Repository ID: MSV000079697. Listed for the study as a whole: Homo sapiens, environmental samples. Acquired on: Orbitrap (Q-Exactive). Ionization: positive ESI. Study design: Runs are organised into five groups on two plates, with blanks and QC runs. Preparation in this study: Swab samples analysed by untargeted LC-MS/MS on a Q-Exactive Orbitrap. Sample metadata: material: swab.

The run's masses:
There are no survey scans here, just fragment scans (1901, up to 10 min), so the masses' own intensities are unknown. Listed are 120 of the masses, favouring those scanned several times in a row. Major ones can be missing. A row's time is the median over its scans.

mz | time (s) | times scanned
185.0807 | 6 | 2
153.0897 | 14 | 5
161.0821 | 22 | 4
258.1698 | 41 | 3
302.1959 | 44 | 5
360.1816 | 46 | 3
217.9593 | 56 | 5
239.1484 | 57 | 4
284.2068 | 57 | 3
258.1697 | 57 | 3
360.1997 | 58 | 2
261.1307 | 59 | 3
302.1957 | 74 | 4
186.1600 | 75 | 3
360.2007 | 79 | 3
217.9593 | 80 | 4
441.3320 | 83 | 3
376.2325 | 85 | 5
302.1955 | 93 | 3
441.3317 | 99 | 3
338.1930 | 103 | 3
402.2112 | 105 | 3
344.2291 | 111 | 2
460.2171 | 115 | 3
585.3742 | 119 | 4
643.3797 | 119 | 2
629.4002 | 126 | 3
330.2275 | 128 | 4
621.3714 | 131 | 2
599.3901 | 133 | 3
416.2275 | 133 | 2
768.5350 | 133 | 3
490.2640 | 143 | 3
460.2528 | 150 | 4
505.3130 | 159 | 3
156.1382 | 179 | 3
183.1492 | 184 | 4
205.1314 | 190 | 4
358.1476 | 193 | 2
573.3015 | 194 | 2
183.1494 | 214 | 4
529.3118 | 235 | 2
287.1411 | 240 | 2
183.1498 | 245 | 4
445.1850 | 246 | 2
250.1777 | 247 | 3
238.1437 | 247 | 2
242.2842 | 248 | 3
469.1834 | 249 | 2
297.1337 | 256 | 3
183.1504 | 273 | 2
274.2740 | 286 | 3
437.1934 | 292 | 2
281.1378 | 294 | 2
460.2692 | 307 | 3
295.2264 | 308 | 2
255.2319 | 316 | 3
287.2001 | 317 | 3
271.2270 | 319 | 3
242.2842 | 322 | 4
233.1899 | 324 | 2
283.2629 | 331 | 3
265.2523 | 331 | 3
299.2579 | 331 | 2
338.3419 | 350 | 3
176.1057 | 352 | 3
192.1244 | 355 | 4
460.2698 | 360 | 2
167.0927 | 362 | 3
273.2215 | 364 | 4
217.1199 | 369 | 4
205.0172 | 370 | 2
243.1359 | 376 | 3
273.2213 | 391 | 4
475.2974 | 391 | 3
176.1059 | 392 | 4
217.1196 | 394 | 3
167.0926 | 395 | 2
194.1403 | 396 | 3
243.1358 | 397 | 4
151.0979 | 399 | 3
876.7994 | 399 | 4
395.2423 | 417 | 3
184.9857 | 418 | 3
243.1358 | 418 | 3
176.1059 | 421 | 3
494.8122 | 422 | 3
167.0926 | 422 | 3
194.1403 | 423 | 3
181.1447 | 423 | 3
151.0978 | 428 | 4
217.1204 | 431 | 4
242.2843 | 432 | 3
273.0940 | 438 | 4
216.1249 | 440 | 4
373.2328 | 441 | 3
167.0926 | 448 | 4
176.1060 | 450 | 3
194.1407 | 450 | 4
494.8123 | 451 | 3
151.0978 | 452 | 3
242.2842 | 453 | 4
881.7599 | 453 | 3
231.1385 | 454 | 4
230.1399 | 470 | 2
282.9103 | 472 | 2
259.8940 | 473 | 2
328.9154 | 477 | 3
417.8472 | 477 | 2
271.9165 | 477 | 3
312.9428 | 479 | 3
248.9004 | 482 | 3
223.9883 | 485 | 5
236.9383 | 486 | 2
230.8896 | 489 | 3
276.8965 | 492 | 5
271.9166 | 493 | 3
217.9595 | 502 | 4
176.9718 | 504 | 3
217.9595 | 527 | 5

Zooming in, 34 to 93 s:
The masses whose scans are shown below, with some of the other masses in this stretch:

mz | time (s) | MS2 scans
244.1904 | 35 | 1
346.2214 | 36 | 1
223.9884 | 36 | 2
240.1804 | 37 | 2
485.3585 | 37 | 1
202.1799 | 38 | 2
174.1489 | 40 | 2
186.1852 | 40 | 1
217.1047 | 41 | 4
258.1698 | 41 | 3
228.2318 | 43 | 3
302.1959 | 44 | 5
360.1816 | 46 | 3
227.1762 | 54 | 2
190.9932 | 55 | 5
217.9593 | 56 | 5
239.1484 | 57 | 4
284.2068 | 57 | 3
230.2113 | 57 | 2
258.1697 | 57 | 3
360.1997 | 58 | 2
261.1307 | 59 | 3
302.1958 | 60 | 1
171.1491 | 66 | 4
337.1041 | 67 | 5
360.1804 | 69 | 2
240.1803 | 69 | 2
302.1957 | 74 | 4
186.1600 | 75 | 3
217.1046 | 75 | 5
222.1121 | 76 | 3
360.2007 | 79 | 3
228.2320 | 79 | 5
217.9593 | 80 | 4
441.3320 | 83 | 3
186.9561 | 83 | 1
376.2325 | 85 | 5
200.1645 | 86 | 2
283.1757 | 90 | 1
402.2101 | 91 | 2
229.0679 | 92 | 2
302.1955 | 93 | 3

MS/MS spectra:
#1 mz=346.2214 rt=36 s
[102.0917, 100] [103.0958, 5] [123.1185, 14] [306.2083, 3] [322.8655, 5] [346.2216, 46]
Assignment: Ion C17H32NO6+, likely [M+H]+ of C17H31NO6; structure open. This scan alone may not settle the call. (p = 0.90).
Peaks: 346.2216 C17H32NO6+ (precursor); 102.0917 C5H12NO+
Candidates for C17H31NO6 [M+H]+, with the chance of each: CC1(C)CC(O)CC(C)(C)N1CCOC(=O)CCC(=O)OCCO (in silico): 13%; COC(=O)CC(OCCN1C(C)(C)CC(O)CC1(C)C)C(=O)OC: 4%; other: 83%

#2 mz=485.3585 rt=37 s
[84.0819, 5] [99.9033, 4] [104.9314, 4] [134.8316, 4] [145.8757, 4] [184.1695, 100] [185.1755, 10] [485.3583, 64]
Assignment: Composition C26H49N2O6+; not identified further. This scan alone may not settle the call. (p = 0.97).
Peaks: 485.3583 C26H49N2O6+ (precursor); 184.1695 C11H22NO+; 84.0819 C5H10N+

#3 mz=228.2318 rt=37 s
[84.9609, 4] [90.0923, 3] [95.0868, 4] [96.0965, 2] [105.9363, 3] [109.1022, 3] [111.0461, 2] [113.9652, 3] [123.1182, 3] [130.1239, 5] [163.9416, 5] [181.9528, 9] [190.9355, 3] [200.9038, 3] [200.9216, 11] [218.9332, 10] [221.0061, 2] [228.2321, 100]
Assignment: Tentative composition C14H30NO+. This scan alone may not settle the call.

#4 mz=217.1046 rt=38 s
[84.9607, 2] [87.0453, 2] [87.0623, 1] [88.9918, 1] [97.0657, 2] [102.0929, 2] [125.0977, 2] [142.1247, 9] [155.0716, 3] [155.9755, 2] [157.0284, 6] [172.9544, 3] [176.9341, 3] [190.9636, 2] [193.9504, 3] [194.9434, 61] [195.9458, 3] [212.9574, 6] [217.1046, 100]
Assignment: Likely inorganic or metal-containing ion. (p = 0.80)

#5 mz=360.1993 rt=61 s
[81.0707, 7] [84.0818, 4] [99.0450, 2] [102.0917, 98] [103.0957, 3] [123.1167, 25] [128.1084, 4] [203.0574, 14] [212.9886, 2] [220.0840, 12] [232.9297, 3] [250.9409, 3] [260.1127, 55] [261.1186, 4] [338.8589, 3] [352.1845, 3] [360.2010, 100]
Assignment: Low-mass fragments fit 123.1167 C9H15+, 102.0917 C5H12NO+, 81.0707 C6H9+.

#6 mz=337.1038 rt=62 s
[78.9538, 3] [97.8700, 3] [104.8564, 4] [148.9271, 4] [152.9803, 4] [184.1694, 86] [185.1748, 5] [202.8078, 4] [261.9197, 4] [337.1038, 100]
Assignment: Tentative composition C18H18NaO5+. Another ion of the same compound would help confirm this.

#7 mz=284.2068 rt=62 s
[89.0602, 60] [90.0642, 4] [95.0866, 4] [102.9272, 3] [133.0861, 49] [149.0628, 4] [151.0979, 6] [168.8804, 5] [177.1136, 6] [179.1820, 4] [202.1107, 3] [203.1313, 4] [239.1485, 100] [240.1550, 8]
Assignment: Composition C12H30NO6+; not identified further. (p = 0.98). Class: Organooxygen compounds.
Peaks: 151.0979 C6H15O4+; 133.0861 C6H13O3+; 95.0866 C7H11+; 89.0602 C4H9O2+

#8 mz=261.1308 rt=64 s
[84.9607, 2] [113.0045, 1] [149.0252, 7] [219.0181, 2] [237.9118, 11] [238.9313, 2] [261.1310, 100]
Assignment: Composition C10H22NaO6+; not identified further. Another ion of the same compound would help confirm this.

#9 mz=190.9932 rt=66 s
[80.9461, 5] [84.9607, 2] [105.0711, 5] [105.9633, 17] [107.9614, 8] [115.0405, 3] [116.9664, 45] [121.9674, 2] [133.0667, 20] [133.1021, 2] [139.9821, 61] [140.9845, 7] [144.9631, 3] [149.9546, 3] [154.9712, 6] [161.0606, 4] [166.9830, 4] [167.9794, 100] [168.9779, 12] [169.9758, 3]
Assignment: Likely inorganic or metal-containing ion. (p = 0.80)

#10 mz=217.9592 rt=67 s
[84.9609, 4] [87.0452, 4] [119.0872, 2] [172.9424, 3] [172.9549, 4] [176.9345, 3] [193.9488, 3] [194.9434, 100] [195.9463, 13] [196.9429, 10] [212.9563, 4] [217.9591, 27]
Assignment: Likely inorganic or metal-containing ion. (p = 0.80)

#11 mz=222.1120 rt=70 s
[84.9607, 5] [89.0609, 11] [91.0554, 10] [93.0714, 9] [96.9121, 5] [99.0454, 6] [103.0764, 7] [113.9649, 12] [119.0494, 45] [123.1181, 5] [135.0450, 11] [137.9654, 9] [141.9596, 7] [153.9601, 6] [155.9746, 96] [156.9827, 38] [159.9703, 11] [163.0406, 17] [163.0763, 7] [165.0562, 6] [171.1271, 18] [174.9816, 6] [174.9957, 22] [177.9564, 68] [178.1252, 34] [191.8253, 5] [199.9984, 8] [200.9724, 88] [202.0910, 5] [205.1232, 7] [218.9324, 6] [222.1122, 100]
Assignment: Composition C12H16NO3+; not identified further. This scan alone may not settle the call. Some main peaks are unassigned, so the spectrum may be mixed.

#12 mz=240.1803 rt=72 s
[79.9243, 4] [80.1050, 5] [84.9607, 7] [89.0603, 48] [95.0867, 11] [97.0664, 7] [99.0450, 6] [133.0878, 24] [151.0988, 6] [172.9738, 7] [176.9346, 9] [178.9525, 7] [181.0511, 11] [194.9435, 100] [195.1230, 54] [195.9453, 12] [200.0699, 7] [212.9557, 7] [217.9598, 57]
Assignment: Ion C10H26NO5+, likely [M+NH4]+ of C10H22O5; structure open. Some main peaks are unassigned, so the spectrum may be mixed.

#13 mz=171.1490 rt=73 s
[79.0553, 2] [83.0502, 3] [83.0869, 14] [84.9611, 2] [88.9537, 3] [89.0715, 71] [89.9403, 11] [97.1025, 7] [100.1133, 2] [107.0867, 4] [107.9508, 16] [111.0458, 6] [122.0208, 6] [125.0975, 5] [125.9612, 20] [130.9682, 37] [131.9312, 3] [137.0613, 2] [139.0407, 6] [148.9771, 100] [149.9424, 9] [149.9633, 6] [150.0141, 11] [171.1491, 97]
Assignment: Tentative composition C9H19N2O+. This scan alone may not settle the call. Some main peaks are unassigned, so the spectrum may be mixed.

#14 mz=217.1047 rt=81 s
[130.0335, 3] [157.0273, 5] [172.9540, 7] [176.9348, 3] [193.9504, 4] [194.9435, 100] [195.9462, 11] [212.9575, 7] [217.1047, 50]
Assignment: Likely inorganic or metal-containing ion. (p = 0.80)

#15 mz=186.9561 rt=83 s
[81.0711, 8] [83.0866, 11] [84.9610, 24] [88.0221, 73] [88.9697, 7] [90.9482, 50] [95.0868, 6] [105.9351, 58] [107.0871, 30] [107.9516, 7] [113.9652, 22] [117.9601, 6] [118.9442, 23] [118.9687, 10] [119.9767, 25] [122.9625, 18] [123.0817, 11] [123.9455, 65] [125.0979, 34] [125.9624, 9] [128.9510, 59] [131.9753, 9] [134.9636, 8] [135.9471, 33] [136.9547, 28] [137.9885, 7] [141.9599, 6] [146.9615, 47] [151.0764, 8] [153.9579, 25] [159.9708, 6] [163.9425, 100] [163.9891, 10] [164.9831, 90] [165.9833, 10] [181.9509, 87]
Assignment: Likely inorganic or metal-containing ion. (p = 0.80)

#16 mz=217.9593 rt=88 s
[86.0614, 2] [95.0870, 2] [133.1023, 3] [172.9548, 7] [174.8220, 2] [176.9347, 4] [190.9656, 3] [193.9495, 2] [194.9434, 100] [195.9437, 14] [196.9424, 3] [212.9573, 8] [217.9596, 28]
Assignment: Likely inorganic or metal-containing ion. (p = 0.80)

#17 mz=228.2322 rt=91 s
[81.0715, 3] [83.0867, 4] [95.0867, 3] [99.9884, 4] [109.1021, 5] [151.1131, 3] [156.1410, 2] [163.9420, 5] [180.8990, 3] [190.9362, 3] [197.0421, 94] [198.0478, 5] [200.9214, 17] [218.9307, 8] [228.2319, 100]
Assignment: Likely inorganic or metal-containing ion. This scan alone may not settle the call. (p = 0.78)

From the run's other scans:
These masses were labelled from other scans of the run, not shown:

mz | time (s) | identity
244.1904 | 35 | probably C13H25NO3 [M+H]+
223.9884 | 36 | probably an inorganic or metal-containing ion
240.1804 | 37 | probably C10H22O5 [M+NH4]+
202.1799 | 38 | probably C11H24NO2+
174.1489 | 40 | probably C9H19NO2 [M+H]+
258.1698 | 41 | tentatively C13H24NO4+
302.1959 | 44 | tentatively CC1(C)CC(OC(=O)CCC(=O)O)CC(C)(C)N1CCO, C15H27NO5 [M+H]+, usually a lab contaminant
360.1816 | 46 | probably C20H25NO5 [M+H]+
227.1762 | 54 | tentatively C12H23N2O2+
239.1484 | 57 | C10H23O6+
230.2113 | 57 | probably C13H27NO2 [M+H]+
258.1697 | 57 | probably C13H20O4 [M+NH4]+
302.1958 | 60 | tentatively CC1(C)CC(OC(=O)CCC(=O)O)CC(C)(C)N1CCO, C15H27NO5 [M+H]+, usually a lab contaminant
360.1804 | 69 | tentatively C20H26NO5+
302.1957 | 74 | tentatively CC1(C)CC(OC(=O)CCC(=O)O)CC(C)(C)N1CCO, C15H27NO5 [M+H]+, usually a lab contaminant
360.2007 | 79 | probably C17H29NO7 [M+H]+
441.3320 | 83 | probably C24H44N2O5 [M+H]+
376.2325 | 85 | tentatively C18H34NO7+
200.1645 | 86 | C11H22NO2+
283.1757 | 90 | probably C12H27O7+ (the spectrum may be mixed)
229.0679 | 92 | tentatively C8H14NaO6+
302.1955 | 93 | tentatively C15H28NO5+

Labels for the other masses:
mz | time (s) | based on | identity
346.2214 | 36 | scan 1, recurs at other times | probably C17H31NO6 [M+H]+ (perhaps background, or a peak's tail)
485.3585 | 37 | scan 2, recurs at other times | probably C26H49N2O6+ (perhaps background, or a peak's tail)
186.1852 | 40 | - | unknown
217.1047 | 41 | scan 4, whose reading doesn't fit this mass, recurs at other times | unknown (perhaps background, or a peak's tail)
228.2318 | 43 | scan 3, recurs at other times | tentatively C14H30NO+ (perhaps background, or a peak's tail)
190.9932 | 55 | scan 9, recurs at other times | probably an inorganic or metal-containing ion (perhaps background, or a peak's tail)
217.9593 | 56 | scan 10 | probably an inorganic or metal-containing ion
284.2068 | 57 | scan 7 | C12H30NO6+
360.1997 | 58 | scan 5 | unknown
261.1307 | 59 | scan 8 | probably C10H22NaO6+
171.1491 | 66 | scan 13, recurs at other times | tentatively C9H19N2O+ (the spectrum may be mixed) (perhaps background, or a peak's tail)
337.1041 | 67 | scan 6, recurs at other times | tentatively C18H18NaO5+ (perhaps background, or a peak's tail)
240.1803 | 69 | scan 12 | probably C10H22O5 [M+NH4]+ (the spectrum may be mixed)
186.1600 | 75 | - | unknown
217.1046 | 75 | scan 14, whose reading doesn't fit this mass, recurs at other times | unknown (perhaps background, or a peak's tail)
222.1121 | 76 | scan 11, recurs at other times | probably C12H16NO3+ (the spectrum may be mixed) (perhaps background, or a peak's tail)
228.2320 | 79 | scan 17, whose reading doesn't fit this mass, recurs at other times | unknown (perhaps background, or a peak's tail)
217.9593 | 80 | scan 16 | probably an inorganic or metal-containing ion
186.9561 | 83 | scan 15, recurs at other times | probably an inorganic or metal-containing ion (perhaps background, or a peak's tail)
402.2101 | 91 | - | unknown